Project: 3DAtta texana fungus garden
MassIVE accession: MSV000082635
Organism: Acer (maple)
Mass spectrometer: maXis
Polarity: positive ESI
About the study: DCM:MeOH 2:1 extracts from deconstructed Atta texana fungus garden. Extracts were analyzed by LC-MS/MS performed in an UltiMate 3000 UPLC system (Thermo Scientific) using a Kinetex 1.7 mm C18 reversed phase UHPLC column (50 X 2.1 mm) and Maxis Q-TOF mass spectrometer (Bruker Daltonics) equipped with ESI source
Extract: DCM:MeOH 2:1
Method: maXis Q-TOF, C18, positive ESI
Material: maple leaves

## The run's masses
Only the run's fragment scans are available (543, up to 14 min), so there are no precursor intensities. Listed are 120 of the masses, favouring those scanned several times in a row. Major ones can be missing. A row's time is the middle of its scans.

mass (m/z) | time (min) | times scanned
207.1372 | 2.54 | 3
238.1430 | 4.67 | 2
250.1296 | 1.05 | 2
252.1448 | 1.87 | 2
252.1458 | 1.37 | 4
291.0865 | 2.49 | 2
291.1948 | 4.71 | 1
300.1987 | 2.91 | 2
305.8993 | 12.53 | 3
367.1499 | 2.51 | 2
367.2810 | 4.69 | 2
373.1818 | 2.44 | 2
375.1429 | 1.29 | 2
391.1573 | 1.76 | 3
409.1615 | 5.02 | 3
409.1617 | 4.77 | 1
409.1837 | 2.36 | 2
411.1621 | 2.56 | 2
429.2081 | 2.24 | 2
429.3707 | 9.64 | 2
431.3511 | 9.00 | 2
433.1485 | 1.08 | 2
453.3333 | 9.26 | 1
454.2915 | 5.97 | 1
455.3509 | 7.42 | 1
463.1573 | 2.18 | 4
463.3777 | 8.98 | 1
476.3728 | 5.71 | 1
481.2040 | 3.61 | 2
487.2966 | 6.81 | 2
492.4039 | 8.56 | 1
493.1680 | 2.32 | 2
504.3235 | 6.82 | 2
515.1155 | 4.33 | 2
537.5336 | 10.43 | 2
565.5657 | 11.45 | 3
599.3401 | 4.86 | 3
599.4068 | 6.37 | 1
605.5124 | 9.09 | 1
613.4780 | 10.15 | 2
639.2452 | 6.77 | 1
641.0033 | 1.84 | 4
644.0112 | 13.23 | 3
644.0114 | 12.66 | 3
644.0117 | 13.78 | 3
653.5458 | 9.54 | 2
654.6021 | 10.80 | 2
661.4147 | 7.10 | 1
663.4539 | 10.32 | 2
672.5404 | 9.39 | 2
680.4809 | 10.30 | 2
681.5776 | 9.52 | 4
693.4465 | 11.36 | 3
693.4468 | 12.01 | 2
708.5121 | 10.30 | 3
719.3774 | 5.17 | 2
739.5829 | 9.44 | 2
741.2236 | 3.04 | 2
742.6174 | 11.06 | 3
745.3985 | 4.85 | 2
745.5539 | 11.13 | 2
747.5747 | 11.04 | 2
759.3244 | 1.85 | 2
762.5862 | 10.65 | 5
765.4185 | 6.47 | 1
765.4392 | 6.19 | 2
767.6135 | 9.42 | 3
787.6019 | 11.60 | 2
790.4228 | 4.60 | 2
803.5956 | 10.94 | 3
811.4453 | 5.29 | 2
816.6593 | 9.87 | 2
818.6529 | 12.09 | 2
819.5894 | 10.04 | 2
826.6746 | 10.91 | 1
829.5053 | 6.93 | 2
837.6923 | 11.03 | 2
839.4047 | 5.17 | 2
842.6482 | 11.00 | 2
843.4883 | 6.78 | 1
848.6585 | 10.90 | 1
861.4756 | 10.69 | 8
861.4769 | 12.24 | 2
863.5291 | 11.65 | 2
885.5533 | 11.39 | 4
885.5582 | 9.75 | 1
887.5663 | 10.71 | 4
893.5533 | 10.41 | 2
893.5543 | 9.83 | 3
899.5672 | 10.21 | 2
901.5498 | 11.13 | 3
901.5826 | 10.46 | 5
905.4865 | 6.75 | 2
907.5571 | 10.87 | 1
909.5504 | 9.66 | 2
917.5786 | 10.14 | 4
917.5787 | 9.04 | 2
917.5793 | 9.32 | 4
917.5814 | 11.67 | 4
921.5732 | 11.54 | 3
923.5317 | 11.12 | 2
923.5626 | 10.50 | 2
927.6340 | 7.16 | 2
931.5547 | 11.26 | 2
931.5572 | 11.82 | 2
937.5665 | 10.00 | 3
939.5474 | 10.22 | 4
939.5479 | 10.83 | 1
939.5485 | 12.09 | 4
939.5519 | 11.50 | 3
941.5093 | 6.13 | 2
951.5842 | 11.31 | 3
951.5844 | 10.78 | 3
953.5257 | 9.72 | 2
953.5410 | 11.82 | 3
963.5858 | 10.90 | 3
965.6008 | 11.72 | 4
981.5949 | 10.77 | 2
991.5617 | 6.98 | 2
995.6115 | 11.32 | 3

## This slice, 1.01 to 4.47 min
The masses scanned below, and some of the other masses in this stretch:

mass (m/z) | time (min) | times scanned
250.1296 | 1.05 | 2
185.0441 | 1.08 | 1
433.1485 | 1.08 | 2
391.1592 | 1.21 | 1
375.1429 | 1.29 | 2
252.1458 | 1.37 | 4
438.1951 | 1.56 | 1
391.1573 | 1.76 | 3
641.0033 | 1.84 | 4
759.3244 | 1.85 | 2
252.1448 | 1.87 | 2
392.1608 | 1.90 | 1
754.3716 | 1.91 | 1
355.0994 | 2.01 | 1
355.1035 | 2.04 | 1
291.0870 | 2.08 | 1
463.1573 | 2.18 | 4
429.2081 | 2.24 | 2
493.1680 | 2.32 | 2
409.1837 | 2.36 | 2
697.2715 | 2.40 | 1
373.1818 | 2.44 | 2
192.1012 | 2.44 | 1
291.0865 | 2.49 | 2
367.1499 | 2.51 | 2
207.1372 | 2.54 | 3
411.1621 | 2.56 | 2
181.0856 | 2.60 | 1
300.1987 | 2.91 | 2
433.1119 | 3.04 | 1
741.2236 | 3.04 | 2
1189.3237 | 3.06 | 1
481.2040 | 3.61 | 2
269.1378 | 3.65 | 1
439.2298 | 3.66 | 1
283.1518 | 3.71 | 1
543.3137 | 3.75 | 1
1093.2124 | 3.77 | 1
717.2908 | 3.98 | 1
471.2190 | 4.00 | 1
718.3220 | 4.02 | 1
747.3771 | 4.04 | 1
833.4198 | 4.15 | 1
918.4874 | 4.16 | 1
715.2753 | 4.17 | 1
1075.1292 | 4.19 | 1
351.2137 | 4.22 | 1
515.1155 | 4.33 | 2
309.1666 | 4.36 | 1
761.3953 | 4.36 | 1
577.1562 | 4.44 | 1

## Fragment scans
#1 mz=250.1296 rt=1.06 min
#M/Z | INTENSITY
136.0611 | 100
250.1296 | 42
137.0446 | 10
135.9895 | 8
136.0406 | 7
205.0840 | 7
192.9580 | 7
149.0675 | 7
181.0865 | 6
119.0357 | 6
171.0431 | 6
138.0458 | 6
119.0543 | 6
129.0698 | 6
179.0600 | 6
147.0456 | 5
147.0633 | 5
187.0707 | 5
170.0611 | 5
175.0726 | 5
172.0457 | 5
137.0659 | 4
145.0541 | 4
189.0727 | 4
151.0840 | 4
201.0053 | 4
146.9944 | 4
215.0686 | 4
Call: C11H16N5O2+; most likely C11H15N5O2 as [M+H]+. No structure assigned.
Annotated peaks: 250.1296: precursor; 137.0446: C5H5N4O+; 136.0611: C5H6N5+; 119.0357: C5H3N4+

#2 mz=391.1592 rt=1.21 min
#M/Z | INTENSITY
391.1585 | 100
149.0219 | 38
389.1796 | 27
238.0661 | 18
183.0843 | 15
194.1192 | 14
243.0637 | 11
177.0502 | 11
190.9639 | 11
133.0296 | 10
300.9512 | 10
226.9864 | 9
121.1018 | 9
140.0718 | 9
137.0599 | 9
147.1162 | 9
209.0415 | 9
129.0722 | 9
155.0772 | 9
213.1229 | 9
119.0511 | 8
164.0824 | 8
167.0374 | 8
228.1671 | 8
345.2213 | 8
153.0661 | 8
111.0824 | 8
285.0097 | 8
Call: Low-mass fragments fit 147.1162 C11H15+, 121.1018 C9H13+.

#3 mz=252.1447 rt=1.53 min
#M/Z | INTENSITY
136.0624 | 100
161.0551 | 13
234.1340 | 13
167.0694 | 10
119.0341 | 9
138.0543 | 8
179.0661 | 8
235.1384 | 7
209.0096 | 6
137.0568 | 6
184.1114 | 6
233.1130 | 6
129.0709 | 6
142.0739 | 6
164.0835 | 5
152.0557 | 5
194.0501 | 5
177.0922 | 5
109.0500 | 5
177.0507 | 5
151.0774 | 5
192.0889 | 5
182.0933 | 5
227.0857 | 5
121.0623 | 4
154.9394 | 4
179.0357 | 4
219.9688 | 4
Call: C11H18N5O2+; most likely C11H17N5O2 as [M+H]+. No structure assigned. Likely class: Imidazopyrimidines. A better scan would help confirm this.
Annotated peaks: 234.1340: C11H16N5O+ (H2O lost); 182.0933: C8H12N3O2+ (C3H6N2 lost); 152.0557: C5H6N5O+; 138.0543: C7H8NO2+; 136.0624: C5H6N5+; 119.0341: C5H3N4+; 109.0500: C4H5N4+

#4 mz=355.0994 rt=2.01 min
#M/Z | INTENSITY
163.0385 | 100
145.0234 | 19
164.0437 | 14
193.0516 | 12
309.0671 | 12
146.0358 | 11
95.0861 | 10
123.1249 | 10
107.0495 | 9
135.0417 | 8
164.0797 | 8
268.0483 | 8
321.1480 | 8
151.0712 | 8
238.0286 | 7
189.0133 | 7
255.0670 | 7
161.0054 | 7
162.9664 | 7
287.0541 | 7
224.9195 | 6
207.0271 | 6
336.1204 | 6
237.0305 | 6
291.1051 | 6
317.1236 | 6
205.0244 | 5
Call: C16H19O9+; most likely C16H18O9 as [M+H]+. No structure assigned. A better scan would help confirm this.
Candidates for C16H18O9 [M+H]+, with the chance of each: Chlorogenic Acid, O=C(C=Cc1ccc(O)c(O)c1)OC1CC(O)(C(=O)O)CC(O)C1O: 17%; 3-O-caffeoyl-2-(2-propyl)-2-hydroxybutanedioic acid, CC(C)C(O)(C(=O)O)C(OC(=O)C=Cc1ccc(O)c(O)c1)C(=O)O: 3%; O=COC1(O)CC(O)C(O)C(OC(=O)C=Cc2ccc(O)c(O)c2)C1: 3%; Cryptochlorogenic acid, O=C(C=Cc1ccc(O)c(O)c1)OC1C(O)CC(O)(C(=O)O)CC1O: 3%; something else: 74%
Annotated peaks: 287.0541: C15H11O6+; 163.0385: C9H7O3+; 146.0358: C9H6O2+•; 107.0495: C7H7O+; 95.0861: C7H11+

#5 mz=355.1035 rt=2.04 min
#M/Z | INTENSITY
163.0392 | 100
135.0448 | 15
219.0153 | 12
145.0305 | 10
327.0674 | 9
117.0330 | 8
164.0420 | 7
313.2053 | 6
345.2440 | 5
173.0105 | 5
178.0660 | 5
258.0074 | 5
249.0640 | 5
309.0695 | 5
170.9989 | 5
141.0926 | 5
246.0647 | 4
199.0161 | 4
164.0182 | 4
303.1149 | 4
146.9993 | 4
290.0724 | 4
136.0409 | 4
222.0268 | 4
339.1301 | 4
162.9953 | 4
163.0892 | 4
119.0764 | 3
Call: C16H19O9+; most likely C16H18O9 as [M+H]+. No structure assigned. Likely class: Cinnamic acids and derivatives.
Annotated peaks: 163.0392: C9H7O3+; 135.0448: C8H7O2+; 117.0330: C8H5O+

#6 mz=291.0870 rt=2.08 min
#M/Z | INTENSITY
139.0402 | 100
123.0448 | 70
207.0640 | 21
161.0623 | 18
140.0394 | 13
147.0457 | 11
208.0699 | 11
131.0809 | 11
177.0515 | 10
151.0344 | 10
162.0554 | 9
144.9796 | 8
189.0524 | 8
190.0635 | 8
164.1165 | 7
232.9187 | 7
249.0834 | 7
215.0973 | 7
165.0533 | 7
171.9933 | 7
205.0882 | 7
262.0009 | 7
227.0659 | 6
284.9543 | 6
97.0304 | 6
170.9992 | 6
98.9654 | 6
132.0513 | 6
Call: Composition C15H15O6+; not identified further.

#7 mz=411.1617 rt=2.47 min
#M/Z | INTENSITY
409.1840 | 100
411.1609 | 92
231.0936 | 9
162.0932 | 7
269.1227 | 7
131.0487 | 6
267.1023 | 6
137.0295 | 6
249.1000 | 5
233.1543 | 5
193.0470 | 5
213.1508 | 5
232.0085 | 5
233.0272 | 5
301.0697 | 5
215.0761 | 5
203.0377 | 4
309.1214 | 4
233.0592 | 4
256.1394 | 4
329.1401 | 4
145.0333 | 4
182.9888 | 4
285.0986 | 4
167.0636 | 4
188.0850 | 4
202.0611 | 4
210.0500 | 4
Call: Best ion formula, uncertain: C18H28NaO9+. Another ion of the same compound would help confirm this.

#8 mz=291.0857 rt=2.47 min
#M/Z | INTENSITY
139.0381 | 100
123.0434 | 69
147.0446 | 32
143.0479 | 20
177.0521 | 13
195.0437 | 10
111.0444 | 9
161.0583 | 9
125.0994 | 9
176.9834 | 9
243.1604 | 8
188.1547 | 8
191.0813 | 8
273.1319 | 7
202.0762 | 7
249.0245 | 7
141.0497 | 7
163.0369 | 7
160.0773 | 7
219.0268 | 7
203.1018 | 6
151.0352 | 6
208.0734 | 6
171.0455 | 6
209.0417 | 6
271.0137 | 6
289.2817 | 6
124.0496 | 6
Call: C15H15O6+; most likely C15H14O6 as [M+H]+. No structure assigned. Likely class: Flavonoids.
Candidates for C15H14O6 [M+H]+, with the chance of each: 3`,4,4`,5,7-Pentahydroxyflavan, Oc1cc(O)c2c(c1)OC(c1ccc(O)c(O)c1)CC2O: 21%; epicatechin, Oc1cc(O)c2c(c1)OC(c1ccc(O)c(O)c1)C(O)C2: 17%; something else: 62%
Annotated peaks: 195.0437: C13H7O2+; 147.0446: C9H7O2+; 143.0479: C10H7O+; 139.0381: C7H7O3+; 123.0434: C7H7O2+; 111.0444: C6H7O2+

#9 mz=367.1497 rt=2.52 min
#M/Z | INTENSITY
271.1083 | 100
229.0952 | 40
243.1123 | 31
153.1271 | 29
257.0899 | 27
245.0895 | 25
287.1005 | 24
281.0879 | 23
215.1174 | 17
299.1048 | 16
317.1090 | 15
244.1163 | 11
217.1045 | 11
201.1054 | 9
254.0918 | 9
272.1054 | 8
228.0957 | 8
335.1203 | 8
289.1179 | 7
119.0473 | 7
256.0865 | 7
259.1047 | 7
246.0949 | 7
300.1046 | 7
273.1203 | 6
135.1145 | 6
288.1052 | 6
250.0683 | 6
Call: C17H23N2O7+; most likely C17H22N2O7 as [M+H]+. No structure assigned.
Annotated peaks: 289.1179: C15H17N2O4+ (C2H6O3 lost); 287.1005: C15H15N2O4+; 281.0879: C13H15NO6+•; 271.1083: C15H15N2O3+; 257.0899: C11H15NO6+•; 245.0895: C10H15NO6+•; 243.1123: C14H15N2O2+; 229.0952: C10H15NO5+•; 215.1174: C13H15N2O+; 153.1271: C10H17O+

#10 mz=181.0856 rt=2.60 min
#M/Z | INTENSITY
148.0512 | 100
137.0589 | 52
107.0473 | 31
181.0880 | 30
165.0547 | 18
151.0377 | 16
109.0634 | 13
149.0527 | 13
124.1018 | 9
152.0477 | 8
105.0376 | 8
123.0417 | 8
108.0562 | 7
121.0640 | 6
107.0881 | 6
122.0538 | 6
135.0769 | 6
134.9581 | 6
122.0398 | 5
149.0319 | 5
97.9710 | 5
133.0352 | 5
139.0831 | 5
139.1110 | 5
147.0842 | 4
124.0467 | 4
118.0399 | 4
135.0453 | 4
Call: C10H13O3+; most likely C10H12O3 as [M+H]+. No structure assigned.
Annotated peaks: 165.0547: C9H9O3+ (CH4 lost); 148.0512: C9H8O2+•; 137.0589: C8H9O2+ (C2H4O lost); 121.0640: C8H9O+ (C2H4O2 lost)

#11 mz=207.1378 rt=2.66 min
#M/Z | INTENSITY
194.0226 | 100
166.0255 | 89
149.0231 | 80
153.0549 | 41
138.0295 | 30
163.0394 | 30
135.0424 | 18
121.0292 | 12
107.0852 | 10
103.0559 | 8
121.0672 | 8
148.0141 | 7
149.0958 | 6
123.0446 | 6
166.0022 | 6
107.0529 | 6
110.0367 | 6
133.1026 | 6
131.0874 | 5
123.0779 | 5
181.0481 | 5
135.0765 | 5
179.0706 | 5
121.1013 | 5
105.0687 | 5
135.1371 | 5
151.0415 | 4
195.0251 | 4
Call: Best ion formula, uncertain: C13H19O2+. A better scan would help confirm this. Much of the strong signal is not assigned to this ion.

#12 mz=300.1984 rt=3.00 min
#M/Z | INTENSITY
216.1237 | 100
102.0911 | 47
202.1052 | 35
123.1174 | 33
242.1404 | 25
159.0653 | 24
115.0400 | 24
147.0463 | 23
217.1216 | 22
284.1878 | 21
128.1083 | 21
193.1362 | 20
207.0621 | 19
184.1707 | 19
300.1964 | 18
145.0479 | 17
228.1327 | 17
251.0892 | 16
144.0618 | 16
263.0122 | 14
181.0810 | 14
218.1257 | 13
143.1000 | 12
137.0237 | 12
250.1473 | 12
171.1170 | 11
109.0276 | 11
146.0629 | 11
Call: Low-mass fragments fit 123.1174 C9H15+.

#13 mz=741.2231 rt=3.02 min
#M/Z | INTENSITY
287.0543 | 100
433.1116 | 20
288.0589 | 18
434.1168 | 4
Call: C33H41O19+; most likely C33H40O19 as [M+H]+. No structure assigned. Likely class: Flavonoids.
Candidates for C33H40O19 [M+H]+, with the chance of each: CC1OC(Oc2cc(O)c3c(=O)c(OC4OC(C)C(O)C(O)C4OC4OC(CO)C(O)C(O)C4O)c(-c4ccc(O)cc4)oc3c2)C(O)C(O)C1O: 13%; CC1OC(Oc2cc(O)c3c(=O)c(OC4OC(C)C(OC5OC(CO)C(O)C(O)C5O)C(O)C4O)c(-c4ccc(O)cc4)oc3c2)C(O)C(O)C1O: 13%; Kaempferol-3-Glucoside-2''-Rhamnoside-7-Rhamnoside, CC1OC(Oc2cc(O)c3c(=O)c(OC4OC(CO)C(O)C(O)C4OC4OC(C)C(O)C(O)C4O)c(-c4ccc(O)cc4)oc3c2)C(O)C(O)C1O: 8%; CC1OC(Oc2c(-c3ccc(O)cc3)oc3cc(OC4OC(CO)C(O)C(O)C4OC4OC(C)C(O)C(O)C4O)cc(O)c3c2=O)C(O)C(O)C1O: 8%; something else: 58%
Annotated peaks: 433.1116: C21H21O10+; 287.0543: C15H11O6+

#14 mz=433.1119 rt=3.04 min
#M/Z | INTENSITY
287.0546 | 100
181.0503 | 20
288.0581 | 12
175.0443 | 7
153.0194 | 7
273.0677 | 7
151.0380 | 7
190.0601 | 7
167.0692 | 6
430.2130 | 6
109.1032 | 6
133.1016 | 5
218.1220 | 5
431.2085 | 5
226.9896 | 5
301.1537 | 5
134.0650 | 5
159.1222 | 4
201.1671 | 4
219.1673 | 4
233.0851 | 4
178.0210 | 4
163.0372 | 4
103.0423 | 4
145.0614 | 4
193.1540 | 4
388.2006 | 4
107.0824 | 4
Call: Composition C21H21O10+; not identified further. Likely class: Flavonoids. May be an in-source fragment.
Annotated peaks: 287.0546: C15H11O6+; 181.0503: C9H9O4+; 167.0692: C9H11O3+; 151.0380: C8H7O3+; 133.1016: C10H13+

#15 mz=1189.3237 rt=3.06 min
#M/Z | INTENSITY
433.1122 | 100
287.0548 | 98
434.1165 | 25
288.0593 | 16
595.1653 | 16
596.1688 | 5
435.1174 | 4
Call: Composition C54H61O30+; not identified further. Likely class: Flavonoids.
Annotated peaks: 433.1122: C21H21O10+; 287.0548: C15H11O6+

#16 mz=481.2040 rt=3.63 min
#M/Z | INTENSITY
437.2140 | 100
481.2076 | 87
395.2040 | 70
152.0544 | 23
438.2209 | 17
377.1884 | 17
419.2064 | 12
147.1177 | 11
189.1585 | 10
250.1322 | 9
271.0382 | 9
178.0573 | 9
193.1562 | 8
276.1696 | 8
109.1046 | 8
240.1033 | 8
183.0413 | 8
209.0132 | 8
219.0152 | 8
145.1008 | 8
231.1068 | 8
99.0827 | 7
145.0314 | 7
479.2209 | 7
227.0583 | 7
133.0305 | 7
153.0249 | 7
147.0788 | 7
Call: Precursor loses CO2 to 437.2140, C3H2O3 to 395.2040. Low-mass fragments fit 145.1008 C11H13+.

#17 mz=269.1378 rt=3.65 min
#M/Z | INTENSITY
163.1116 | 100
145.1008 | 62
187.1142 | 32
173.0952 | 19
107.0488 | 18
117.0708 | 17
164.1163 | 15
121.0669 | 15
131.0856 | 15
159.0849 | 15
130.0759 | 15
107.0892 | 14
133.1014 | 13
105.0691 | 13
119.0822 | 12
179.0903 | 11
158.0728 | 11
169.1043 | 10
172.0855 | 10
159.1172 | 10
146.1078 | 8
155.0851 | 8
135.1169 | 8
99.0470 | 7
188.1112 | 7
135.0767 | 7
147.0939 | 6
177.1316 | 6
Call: C14H21O5+; most likely C14H20O5 as [M+H]+. No structure assigned.
Annotated peaks: 179.0903: C7H15O5+ (C7H6 lost); 173.0952: C12H13O+; 163.1116: C11H15O+; 159.1172: C12H15+; 158.0728: C11H10O+•; 155.0851: C12H11+; 145.1008: C11H13+; 135.1169: C10H15+; 133.1014: C10H13+; 131.0856: C10H11+; 107.0488: C7H7O+; 105.0691: C8H9+

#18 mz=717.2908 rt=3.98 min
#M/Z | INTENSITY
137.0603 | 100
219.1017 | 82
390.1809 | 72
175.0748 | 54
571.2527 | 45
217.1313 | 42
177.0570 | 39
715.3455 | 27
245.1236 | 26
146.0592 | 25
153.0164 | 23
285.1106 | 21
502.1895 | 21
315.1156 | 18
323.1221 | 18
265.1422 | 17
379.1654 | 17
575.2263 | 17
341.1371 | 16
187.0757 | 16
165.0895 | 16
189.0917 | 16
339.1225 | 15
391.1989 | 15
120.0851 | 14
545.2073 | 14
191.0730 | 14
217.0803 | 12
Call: Best ion formula, uncertain: C40H45O12+.
Annotated peaks: 575.2263: C33H35O9+; 571.2527: C31H39O10+; 390.1809: C25H26O4+•; 341.1371: C20H21O5+; 339.1225: C20H19O5+; 315.1156: C25H15+; 285.1106: C17H17O4+; 265.1422: C15H21O4+; 219.1017: C13H15O3+; 189.0917: C12H13O2+; 187.0757: C12H11O2+; 175.0748: C11H11O2+; 137.0603: C8H9O2+

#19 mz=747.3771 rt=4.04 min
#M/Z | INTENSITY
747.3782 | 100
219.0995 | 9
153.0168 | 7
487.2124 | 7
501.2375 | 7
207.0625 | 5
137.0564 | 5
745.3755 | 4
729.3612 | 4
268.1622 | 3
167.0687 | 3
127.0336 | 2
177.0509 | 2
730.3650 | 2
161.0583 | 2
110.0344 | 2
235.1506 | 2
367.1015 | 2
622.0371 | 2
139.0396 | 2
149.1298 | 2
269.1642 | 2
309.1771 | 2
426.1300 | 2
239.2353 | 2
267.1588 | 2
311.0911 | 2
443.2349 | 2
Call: Low-mass fragments fit 139.0396 C7H7O3+, 110.0344 C4H4N3O+.

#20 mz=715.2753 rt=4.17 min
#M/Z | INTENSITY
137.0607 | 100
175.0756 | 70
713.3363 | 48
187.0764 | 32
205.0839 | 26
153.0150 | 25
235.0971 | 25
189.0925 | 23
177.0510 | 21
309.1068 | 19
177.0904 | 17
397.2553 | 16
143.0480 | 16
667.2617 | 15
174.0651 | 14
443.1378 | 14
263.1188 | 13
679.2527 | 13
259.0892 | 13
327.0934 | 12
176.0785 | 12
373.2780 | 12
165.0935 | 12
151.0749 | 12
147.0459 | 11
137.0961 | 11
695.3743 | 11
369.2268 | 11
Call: Precursor loses 2 H2O to 679.2527. Low-mass fragments fit 137.0961 C9H13O+.

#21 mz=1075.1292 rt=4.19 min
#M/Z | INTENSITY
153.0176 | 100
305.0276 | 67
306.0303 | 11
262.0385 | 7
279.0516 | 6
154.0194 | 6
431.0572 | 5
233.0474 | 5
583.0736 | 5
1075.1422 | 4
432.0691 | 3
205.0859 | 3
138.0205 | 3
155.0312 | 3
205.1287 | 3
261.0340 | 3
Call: Best ion formula, uncertain: C48H35O29+. Likely class: Tannins.
Annotated peaks: 305.0276: C14H9O8+; 153.0176: C7H5O4+

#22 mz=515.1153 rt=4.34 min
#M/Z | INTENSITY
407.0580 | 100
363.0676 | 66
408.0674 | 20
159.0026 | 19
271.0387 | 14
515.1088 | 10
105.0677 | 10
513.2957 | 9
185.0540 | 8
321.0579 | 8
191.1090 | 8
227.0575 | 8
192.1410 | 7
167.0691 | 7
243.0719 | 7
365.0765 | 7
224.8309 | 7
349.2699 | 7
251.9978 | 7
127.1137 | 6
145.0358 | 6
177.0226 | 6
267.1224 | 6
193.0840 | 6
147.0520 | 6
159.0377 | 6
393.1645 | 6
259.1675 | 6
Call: C23H24NaO12+; most likely C23H24O12 as [M+Na]+. No structure assigned. A better scan would help confirm this.
Annotated peaks: 363.0676: C15H16NaO9+; 321.0579: C13H14NaO8+; 267.1224: C14H19O5+; 243.0719: C7H15O9+; 193.0840: C9H14NaO3+; 167.0691: C9H11O3+

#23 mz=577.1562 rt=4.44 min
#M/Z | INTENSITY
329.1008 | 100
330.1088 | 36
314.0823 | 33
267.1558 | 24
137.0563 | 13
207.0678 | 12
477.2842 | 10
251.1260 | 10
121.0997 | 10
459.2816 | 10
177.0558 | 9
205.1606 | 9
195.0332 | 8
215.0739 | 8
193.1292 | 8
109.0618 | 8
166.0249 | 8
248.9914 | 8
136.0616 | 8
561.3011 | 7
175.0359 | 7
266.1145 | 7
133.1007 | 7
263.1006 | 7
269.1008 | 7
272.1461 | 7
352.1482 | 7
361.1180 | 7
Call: Composition C27H29O14+; not identified further.
Annotated peaks: 330.1088: C18H18O6+•; 329.1008: C18H17O6+; 269.1008: C13H17O6+; 251.1260: C14H19O4+; 133.1007: C10H13+

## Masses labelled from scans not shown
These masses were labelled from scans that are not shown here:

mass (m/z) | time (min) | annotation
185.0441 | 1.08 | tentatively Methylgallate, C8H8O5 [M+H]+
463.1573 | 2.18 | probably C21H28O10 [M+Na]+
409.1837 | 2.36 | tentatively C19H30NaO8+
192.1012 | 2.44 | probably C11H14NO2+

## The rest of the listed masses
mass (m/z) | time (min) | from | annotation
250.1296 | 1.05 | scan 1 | probably C11H15N5O2 [M+H]+
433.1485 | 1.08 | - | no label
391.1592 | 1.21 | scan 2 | no label
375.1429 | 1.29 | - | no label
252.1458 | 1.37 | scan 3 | probably C11H17N5O2 [M+H]+
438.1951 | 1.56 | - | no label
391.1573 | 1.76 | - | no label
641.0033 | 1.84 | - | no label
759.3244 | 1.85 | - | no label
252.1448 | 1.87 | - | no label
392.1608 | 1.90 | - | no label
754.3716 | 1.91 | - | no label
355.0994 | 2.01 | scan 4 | probably C16H18O9 [M+H]+
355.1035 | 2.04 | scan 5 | probably C16H18O9 [M+H]+
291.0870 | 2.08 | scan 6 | probably C15H15O6+
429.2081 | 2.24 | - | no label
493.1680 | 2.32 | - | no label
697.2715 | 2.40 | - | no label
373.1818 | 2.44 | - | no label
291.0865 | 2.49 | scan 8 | probably C15H14O6 [M+H]+
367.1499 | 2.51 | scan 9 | probably C17H22N2O7 [M+H]+
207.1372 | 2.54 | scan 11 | tentatively C13H19O2+ (the spectrum may be mixed)
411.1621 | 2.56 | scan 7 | tentatively C18H28NaO9+
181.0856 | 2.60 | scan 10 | probably C10H12O3 [M+H]+
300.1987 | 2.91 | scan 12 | no label
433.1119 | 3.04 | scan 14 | C21H21O10+
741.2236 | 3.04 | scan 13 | probably C33H40O19 [M+H]+
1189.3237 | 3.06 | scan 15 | C54H61O30+
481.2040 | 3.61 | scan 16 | no label
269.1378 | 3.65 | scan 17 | probably C14H20O5 [M+H]+
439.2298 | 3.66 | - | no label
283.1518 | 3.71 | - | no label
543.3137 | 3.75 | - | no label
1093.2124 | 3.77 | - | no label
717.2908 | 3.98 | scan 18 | tentatively C40H45O12+
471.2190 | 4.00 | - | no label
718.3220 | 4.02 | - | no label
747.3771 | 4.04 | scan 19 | no label
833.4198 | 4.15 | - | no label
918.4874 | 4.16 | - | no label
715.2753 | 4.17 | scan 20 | no label
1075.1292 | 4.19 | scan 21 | tentatively C48H35O29+
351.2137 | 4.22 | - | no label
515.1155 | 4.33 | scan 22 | probably C23H24O12 [M+Na]+
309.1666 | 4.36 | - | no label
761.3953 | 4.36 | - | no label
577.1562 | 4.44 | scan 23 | C27H29O14+